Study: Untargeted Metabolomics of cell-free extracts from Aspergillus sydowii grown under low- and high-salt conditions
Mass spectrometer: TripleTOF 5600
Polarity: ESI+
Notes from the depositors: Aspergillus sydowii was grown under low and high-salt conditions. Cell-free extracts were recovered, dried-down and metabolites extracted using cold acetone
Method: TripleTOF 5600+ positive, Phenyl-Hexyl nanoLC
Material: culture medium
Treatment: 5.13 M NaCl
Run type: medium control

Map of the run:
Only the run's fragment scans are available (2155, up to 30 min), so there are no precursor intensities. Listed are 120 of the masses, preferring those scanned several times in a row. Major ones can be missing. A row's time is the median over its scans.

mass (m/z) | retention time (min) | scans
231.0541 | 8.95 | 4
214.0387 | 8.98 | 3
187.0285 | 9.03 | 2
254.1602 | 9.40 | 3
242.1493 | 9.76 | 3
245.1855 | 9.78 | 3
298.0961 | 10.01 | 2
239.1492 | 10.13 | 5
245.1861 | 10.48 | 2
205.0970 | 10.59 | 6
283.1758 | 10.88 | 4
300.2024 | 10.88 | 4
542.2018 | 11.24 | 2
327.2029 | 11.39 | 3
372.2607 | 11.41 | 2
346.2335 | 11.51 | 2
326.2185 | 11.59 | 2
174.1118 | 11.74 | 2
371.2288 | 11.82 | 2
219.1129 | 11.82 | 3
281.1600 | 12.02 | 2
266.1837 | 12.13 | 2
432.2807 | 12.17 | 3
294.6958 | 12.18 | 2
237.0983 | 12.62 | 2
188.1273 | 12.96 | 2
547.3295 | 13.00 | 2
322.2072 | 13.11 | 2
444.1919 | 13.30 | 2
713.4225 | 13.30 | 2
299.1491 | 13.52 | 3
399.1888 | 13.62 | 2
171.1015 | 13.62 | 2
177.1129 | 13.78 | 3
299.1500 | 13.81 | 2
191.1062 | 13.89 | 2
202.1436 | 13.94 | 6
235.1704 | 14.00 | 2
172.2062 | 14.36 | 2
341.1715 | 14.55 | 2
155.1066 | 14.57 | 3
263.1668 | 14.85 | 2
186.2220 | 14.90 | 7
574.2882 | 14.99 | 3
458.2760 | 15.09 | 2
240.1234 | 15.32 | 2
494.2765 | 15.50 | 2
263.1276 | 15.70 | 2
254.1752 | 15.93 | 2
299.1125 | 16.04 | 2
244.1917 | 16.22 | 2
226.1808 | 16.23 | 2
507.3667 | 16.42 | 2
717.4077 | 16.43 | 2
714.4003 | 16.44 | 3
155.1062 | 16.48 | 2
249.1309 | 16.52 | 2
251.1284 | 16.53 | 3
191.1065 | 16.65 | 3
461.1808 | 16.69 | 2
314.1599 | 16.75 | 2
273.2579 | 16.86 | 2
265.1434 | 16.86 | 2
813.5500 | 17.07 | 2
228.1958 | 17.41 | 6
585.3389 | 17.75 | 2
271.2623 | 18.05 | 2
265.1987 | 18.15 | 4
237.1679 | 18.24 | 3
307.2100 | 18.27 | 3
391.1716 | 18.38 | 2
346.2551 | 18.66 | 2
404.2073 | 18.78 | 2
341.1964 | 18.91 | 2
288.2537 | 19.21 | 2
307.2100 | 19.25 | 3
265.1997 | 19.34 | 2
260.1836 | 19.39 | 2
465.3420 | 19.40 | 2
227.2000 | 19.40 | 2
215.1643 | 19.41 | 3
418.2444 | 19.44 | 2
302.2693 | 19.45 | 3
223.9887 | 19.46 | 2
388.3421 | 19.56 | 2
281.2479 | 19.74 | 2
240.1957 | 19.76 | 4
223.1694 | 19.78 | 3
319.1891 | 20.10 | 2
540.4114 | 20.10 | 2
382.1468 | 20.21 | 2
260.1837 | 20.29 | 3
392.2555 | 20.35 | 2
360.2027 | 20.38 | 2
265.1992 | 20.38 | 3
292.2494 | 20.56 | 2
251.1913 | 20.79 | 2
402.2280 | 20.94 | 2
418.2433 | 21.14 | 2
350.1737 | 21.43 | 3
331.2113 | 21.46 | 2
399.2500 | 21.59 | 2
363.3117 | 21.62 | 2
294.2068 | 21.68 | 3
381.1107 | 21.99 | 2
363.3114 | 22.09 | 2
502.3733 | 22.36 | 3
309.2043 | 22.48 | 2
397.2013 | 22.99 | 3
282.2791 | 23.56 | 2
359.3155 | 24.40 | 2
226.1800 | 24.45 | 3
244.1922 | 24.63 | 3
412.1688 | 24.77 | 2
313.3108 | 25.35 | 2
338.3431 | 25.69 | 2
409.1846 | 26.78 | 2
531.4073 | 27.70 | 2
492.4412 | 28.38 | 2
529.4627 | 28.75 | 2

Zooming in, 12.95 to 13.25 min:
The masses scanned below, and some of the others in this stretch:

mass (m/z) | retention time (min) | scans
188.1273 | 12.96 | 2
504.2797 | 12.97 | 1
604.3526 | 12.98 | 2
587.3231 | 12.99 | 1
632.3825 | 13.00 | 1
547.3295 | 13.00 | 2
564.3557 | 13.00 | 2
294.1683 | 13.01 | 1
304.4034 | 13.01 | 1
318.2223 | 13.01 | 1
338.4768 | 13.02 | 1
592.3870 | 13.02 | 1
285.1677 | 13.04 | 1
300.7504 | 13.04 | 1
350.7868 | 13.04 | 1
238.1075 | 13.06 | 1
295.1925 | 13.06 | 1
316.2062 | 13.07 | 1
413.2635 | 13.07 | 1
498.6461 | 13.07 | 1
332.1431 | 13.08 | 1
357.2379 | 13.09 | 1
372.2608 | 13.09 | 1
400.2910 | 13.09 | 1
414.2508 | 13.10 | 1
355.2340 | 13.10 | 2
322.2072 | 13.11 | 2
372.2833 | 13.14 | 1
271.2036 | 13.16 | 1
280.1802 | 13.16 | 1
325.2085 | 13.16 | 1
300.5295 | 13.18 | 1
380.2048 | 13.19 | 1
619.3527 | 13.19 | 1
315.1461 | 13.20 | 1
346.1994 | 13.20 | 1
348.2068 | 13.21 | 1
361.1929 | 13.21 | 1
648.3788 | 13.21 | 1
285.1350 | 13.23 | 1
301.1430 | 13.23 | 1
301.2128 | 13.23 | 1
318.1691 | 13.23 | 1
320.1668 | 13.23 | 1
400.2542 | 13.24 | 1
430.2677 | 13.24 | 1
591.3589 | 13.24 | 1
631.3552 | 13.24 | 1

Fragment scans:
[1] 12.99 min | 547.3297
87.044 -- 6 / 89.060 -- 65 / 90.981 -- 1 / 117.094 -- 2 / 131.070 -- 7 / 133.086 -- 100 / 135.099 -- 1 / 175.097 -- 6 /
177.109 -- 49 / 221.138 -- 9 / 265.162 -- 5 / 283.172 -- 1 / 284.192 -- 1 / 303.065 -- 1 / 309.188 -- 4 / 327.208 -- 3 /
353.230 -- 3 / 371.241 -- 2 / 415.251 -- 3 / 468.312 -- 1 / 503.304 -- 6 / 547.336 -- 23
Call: Assigned product ions: 221.138 C10H21O5+, 133.086 C6H13O3+, 131.070 C6H11O3+, 89.060 C4H9O2+. [M+H]+ of C24H50O13; best candidate, uncertain: dodecaethylene glycol, OCCOCCOCCOCCOCCOCCOCCOCCOCCOCCOCCOCCO. Confidence 0.70.
Chance of each structure for C24H50O13 [M+H]+:
dodecaethylene glycol, OCCOCCOCCOCCOCCOCCOCCOCCOCCOCCOCCOCCO, p=70%
none of these, p=30%

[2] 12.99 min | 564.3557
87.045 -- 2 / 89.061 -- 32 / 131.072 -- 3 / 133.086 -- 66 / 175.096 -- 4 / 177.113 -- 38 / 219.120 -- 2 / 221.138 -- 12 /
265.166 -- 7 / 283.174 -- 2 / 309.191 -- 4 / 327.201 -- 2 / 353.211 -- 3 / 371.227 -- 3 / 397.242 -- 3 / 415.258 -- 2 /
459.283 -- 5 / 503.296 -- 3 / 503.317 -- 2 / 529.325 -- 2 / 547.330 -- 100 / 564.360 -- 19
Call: Comes out with scan 1, and together they fit one molecule, C24H50O13, as [M+H]+ there and [M+NH4]+ here. Assigned product ions: 177.113 C8H17O4+, 133.086 C6H13O3+. [M+NH4]+ of C24H50O13: dodecaethylene glycol, OCCOCCOCCOCCOCCOCCOCCOCCOCCOCCOCCOCCO. Confidence 0.96.
Chance of each structure for C24H50O13 [M+NH4]+:
dodecaethylene glycol, OCCOCCOCCOCCOCCOCCOCCOCCOCCOCCOCCOCCO, p=96%
none of these, p=4%

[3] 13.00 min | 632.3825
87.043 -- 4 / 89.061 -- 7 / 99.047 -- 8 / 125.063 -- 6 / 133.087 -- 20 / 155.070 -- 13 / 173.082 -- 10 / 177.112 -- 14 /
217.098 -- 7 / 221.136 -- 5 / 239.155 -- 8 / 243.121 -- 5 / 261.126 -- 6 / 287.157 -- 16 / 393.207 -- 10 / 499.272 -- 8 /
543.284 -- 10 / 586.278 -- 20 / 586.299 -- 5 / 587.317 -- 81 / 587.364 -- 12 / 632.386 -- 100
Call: Mass differences fit CH3NO to 587.364. Low-mass fragments fit 89.061 C4H9O2+.

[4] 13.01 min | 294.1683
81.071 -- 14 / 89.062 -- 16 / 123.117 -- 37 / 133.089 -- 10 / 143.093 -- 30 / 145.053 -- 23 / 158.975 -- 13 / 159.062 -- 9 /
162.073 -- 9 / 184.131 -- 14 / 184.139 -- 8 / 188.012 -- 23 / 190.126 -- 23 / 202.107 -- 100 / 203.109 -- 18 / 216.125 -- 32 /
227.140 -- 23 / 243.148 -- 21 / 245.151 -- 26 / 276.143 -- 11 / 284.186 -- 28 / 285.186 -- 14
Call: Candidate ion formulas, none certain: C16H24NO4+, score 0.09. Low-mass fragments fit 143.093 C5H11N4O+, 123.117 C9H15+, 81.071 C6H9+.

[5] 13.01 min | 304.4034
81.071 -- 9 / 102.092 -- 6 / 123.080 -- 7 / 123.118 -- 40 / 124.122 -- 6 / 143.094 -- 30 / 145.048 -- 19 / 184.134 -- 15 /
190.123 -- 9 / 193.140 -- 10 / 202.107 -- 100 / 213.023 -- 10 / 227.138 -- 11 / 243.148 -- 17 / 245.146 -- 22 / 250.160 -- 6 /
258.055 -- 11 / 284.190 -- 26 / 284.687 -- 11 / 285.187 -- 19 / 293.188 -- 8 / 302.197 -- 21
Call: Low-mass fragments fit 81.071 C6H9+.

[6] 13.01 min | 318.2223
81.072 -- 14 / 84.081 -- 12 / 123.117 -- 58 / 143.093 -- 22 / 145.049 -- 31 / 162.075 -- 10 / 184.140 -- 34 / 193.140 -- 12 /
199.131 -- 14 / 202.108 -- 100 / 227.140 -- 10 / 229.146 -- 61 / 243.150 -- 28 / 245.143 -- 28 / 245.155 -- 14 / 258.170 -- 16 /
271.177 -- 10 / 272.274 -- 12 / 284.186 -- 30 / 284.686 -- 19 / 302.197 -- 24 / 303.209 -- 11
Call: Low-mass fragments fit 84.081 C5H10N+.

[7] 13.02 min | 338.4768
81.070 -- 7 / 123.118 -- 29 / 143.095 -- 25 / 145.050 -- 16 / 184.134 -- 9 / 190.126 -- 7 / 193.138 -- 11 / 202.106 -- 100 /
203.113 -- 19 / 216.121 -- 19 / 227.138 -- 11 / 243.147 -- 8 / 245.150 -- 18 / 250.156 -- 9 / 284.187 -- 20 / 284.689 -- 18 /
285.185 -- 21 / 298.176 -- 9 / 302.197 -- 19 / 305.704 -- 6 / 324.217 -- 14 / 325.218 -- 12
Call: Low-mass fragments fit 123.118 C9H15+, 81.070 C6H9+.

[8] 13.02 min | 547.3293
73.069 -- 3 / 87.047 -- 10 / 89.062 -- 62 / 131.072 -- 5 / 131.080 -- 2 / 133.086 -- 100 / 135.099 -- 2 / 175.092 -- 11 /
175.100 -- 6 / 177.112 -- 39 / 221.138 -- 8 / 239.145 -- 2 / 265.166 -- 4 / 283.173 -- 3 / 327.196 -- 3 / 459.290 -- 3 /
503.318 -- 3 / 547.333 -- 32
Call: Appears at about the same time as scan 2, and together they fit one molecule, C24H50O13, as [M+NH4]+ there and [M+H]+ here. That would make the ion C24H51O13+.

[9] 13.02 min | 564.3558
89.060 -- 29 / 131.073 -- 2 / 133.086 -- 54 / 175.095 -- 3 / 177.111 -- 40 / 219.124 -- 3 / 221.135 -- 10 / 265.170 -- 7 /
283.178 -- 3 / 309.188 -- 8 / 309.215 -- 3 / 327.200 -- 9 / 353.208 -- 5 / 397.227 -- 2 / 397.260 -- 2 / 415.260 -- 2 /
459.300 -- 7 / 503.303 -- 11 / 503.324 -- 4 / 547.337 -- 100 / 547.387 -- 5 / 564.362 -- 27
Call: Comes out with scan 1, and together they fit one molecule, C24H50O13, as [M+H]+ there and [M+NH4]+ here. Likely dodecaethylene glycol, OCCOCCOCCOCCOCCOCCOCCOCCOCCOCCOCCOCCO (C24H50O13, [M+NH4]+). Confidence 0.80.
Chance of each structure for C24H50O13 [M+NH4]+:
dodecaethylene glycol, OCCOCCOCCOCCOCCOCCOCCOCCOCCOCCOCCOCCO, p=80%
none of these, p=20%

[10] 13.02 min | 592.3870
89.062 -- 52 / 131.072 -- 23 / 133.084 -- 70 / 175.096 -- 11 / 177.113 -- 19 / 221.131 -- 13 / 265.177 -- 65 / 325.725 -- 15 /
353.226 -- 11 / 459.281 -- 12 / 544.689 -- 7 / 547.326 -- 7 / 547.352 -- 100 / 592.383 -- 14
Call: Tentative composition C26H58NO13+. A better scan would help confirm this.

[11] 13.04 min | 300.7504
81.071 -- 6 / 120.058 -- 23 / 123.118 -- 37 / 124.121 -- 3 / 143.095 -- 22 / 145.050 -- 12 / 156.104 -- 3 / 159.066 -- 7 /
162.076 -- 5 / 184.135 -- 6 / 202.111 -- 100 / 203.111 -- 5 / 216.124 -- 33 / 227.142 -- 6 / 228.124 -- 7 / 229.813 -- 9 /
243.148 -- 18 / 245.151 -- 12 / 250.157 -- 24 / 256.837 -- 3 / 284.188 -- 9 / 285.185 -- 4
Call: Low-mass fragments fit 81.071 C6H9+.

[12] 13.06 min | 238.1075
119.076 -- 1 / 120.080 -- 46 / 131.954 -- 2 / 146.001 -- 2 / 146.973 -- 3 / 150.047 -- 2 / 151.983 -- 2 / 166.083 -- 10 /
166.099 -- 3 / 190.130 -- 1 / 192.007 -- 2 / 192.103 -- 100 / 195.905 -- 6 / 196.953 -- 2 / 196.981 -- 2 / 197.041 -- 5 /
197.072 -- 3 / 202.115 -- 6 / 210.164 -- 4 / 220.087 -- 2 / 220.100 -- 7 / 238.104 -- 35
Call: Tentative composition C12H16NO4+. The call may need more than this one scan. Confidence 0.69.
Chance of each structure for C12H15NO4 [M+H]+:
N-lactoyl-phenylalanine, CC(O)C(=O)NC(Cc1ccccc1)C(=O)O, p=17%
none of these, p=83%

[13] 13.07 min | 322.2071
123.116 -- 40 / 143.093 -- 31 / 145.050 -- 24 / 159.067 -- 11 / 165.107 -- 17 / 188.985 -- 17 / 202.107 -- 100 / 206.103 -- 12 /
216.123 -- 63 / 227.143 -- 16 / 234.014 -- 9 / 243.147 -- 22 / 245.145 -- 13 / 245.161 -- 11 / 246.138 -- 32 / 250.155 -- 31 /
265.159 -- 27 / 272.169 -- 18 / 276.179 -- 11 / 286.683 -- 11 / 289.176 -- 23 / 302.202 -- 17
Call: Mass differences fit HF to 302.202.

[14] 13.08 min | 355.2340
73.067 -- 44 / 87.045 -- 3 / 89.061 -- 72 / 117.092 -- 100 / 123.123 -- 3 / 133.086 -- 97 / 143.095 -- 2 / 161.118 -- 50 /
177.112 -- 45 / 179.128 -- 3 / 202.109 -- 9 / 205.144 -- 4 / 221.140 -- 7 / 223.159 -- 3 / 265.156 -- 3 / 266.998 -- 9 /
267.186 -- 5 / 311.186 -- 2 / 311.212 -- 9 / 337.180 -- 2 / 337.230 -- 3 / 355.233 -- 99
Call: Fragments: 133.086 C6H13O3+, 117.092 C6H13O2+. [M+H]+ of C16H34O8; best candidate, uncertain: CCOCCOCCOCCOCCOCCOCCOCCO. Confidence 0.56.
Chance of each structure for C16H34O8 [M+H]+:
CCOCCOCCOCCOCCOCCOCCOCCO, p=56%
none of these, p=44%

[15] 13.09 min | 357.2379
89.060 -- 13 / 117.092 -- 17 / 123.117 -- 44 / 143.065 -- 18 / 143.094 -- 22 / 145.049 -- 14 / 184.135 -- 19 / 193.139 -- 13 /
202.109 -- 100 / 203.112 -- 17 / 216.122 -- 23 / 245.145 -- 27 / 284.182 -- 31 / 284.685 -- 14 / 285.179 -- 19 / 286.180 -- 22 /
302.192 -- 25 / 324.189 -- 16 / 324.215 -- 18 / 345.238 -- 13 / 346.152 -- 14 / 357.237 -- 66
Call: Low-mass fragments fit 123.117 C9H15+, 117.092 C6H13O2+, 89.060 C4H9O2+.

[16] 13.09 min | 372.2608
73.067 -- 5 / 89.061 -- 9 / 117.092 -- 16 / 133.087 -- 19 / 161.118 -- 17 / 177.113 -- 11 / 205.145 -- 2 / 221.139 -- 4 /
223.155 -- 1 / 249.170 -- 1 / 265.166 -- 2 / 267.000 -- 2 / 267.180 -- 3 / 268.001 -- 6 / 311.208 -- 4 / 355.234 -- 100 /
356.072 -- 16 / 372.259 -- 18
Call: Elutes with scan 14, and together they fit one molecule, C16H34O8, as [M+H]+ there and [M+NH4]+ here. The ion is then C16H38NO8+.

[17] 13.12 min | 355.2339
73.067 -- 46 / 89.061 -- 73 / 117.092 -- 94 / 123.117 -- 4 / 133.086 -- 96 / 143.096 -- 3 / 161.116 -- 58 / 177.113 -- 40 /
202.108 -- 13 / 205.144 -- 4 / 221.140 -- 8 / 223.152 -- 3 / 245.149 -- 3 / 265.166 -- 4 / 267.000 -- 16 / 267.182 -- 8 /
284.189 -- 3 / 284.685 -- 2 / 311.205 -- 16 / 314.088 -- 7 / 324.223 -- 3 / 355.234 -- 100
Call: Tentative composition C16H35O8+. The call may need more than this one scan. Confidence 0.57.

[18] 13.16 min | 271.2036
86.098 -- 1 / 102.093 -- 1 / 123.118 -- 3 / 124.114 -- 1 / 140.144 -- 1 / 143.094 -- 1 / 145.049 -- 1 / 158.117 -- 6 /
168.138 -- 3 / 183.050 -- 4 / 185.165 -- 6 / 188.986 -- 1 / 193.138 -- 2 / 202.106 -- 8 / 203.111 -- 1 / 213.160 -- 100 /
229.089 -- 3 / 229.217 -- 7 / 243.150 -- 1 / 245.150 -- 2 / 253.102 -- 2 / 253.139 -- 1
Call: Candidate ion formulas, none certain: C14H27N2O3+, score 0.14.

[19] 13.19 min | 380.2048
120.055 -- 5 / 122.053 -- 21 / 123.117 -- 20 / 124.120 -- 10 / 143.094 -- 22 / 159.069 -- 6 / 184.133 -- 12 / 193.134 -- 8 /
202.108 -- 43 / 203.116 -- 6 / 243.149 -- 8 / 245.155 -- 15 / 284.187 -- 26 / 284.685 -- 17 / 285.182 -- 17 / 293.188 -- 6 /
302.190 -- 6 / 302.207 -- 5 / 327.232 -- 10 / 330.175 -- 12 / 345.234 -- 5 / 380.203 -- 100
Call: Low-mass fragments fit 123.117 C9H15+.

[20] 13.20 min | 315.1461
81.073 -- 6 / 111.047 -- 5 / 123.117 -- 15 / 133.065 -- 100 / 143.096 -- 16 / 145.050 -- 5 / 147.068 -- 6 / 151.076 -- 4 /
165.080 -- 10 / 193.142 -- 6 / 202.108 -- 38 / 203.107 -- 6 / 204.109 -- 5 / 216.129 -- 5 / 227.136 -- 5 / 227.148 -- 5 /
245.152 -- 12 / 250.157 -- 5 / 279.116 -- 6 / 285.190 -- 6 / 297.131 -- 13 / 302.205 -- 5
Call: Candidate ion formulas, none certain: C16H19N4O3+, score 0.16.

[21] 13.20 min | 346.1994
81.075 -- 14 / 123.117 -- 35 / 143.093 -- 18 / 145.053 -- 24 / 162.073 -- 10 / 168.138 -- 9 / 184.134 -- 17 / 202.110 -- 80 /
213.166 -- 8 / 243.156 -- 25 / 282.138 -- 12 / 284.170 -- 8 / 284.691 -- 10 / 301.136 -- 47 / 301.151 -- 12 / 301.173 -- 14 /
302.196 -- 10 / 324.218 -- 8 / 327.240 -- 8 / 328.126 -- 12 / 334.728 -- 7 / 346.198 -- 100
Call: Low-mass fragments fit 123.117 C9H15+.

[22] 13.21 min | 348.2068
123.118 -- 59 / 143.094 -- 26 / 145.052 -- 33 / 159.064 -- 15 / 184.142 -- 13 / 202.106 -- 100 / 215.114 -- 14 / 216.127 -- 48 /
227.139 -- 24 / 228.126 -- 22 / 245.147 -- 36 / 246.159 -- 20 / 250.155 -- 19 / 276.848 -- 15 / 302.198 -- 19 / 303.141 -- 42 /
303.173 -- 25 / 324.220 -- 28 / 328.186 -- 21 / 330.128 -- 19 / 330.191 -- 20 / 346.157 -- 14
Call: Low-mass fragments fit 123.118 C9H15+.

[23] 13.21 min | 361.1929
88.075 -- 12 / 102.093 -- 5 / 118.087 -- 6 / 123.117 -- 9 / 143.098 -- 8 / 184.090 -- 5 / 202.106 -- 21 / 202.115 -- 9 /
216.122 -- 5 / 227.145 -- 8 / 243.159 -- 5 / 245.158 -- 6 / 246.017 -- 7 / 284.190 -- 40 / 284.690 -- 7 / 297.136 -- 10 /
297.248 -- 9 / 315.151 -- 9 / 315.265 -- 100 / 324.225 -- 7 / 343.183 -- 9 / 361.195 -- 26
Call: Low-mass fragments fit 118.087 C5H12NO2+, 88.075 C4H10NO+.

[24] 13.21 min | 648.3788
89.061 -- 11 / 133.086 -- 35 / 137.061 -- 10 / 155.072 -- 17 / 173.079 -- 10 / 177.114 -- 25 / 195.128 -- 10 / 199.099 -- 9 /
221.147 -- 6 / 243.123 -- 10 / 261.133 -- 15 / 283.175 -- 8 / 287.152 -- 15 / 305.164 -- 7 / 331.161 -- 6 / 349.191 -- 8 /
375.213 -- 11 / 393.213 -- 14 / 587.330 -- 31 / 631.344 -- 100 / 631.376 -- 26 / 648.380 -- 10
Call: Composition C28H58NO15+; not identified further. A better scan would help confirm this. Confidence 0.92.

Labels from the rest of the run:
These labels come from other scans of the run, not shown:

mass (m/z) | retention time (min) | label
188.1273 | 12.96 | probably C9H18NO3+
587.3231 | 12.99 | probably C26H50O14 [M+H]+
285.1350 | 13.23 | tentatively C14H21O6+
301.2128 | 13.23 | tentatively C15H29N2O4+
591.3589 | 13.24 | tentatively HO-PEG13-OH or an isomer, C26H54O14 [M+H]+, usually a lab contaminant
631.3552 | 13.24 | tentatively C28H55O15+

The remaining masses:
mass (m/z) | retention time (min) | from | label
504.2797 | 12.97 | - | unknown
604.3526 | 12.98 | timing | probably [M+NH4]+ of the molecule that gives 587.3231 (C26H50O14)
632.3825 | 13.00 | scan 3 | unknown
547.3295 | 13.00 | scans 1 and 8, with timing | probably [M+H]+ of the molecule that gives 564.3557 (dodecaethylene glycol), usually a lab contaminant
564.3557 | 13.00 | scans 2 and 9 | dodecaethylene glycol, C24H50O13 [M+NH4]+, usually a lab contaminant
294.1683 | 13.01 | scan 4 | unknown
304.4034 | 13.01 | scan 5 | unknown
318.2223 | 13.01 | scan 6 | unknown
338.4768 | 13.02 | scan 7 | unknown
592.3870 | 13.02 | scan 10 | tentatively C26H58NO13+
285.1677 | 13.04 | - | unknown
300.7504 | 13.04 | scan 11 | unknown
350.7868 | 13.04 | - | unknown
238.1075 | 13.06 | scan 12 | tentatively C12H16NO4+
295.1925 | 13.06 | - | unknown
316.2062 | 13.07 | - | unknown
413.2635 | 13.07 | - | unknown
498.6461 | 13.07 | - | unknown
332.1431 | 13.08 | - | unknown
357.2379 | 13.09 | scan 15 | unknown
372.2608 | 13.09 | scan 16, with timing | probably [M+NH4]+ of the molecule that gives 355.2340 (tentatively CCOCCOCCOCCOCCOCCOCCOCCO), usually a lab contaminant
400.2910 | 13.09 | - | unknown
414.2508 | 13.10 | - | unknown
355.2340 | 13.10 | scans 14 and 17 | tentatively CCOCCOCCOCCOCCOCCOCCOCCO, C16H34O8 [M+H]+, usually a lab contaminant
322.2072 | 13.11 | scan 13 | unknown
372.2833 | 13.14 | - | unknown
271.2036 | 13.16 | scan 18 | unknown
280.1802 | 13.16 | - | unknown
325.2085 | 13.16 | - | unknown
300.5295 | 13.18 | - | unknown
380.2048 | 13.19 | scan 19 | unknown
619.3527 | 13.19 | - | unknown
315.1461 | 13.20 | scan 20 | unknown
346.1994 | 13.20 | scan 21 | unknown
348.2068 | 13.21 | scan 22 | unknown
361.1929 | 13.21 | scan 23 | unknown
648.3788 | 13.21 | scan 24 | probably C28H58NO15+
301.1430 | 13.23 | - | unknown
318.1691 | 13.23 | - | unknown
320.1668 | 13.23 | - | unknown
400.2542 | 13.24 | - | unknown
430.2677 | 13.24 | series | probably a PEG-type polymer or detergent, in a series with steps of C2H4O

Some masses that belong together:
- At 12.99 min, 2 masses probably come from one molecule, C26H50O14: 587.3231 [M+H]+ and 604.3526 [M+NH4]+.
- At 13.00 min, 2 masses probably come from one molecule, dodecaethylene glycol (C24H50O13), usually a lab contaminant: 564.3557 [M+NH4]+ and 547.3295 [M+H]+.
- At 13.10 min, 2 masses probably come from one molecule, tentatively CCOCCOCCOCCOCCOCCOCCOCCO (C16H34O8), usually a lab contaminant: 355.2340 [M+H]+ and 372.2608 [M+NH4]+.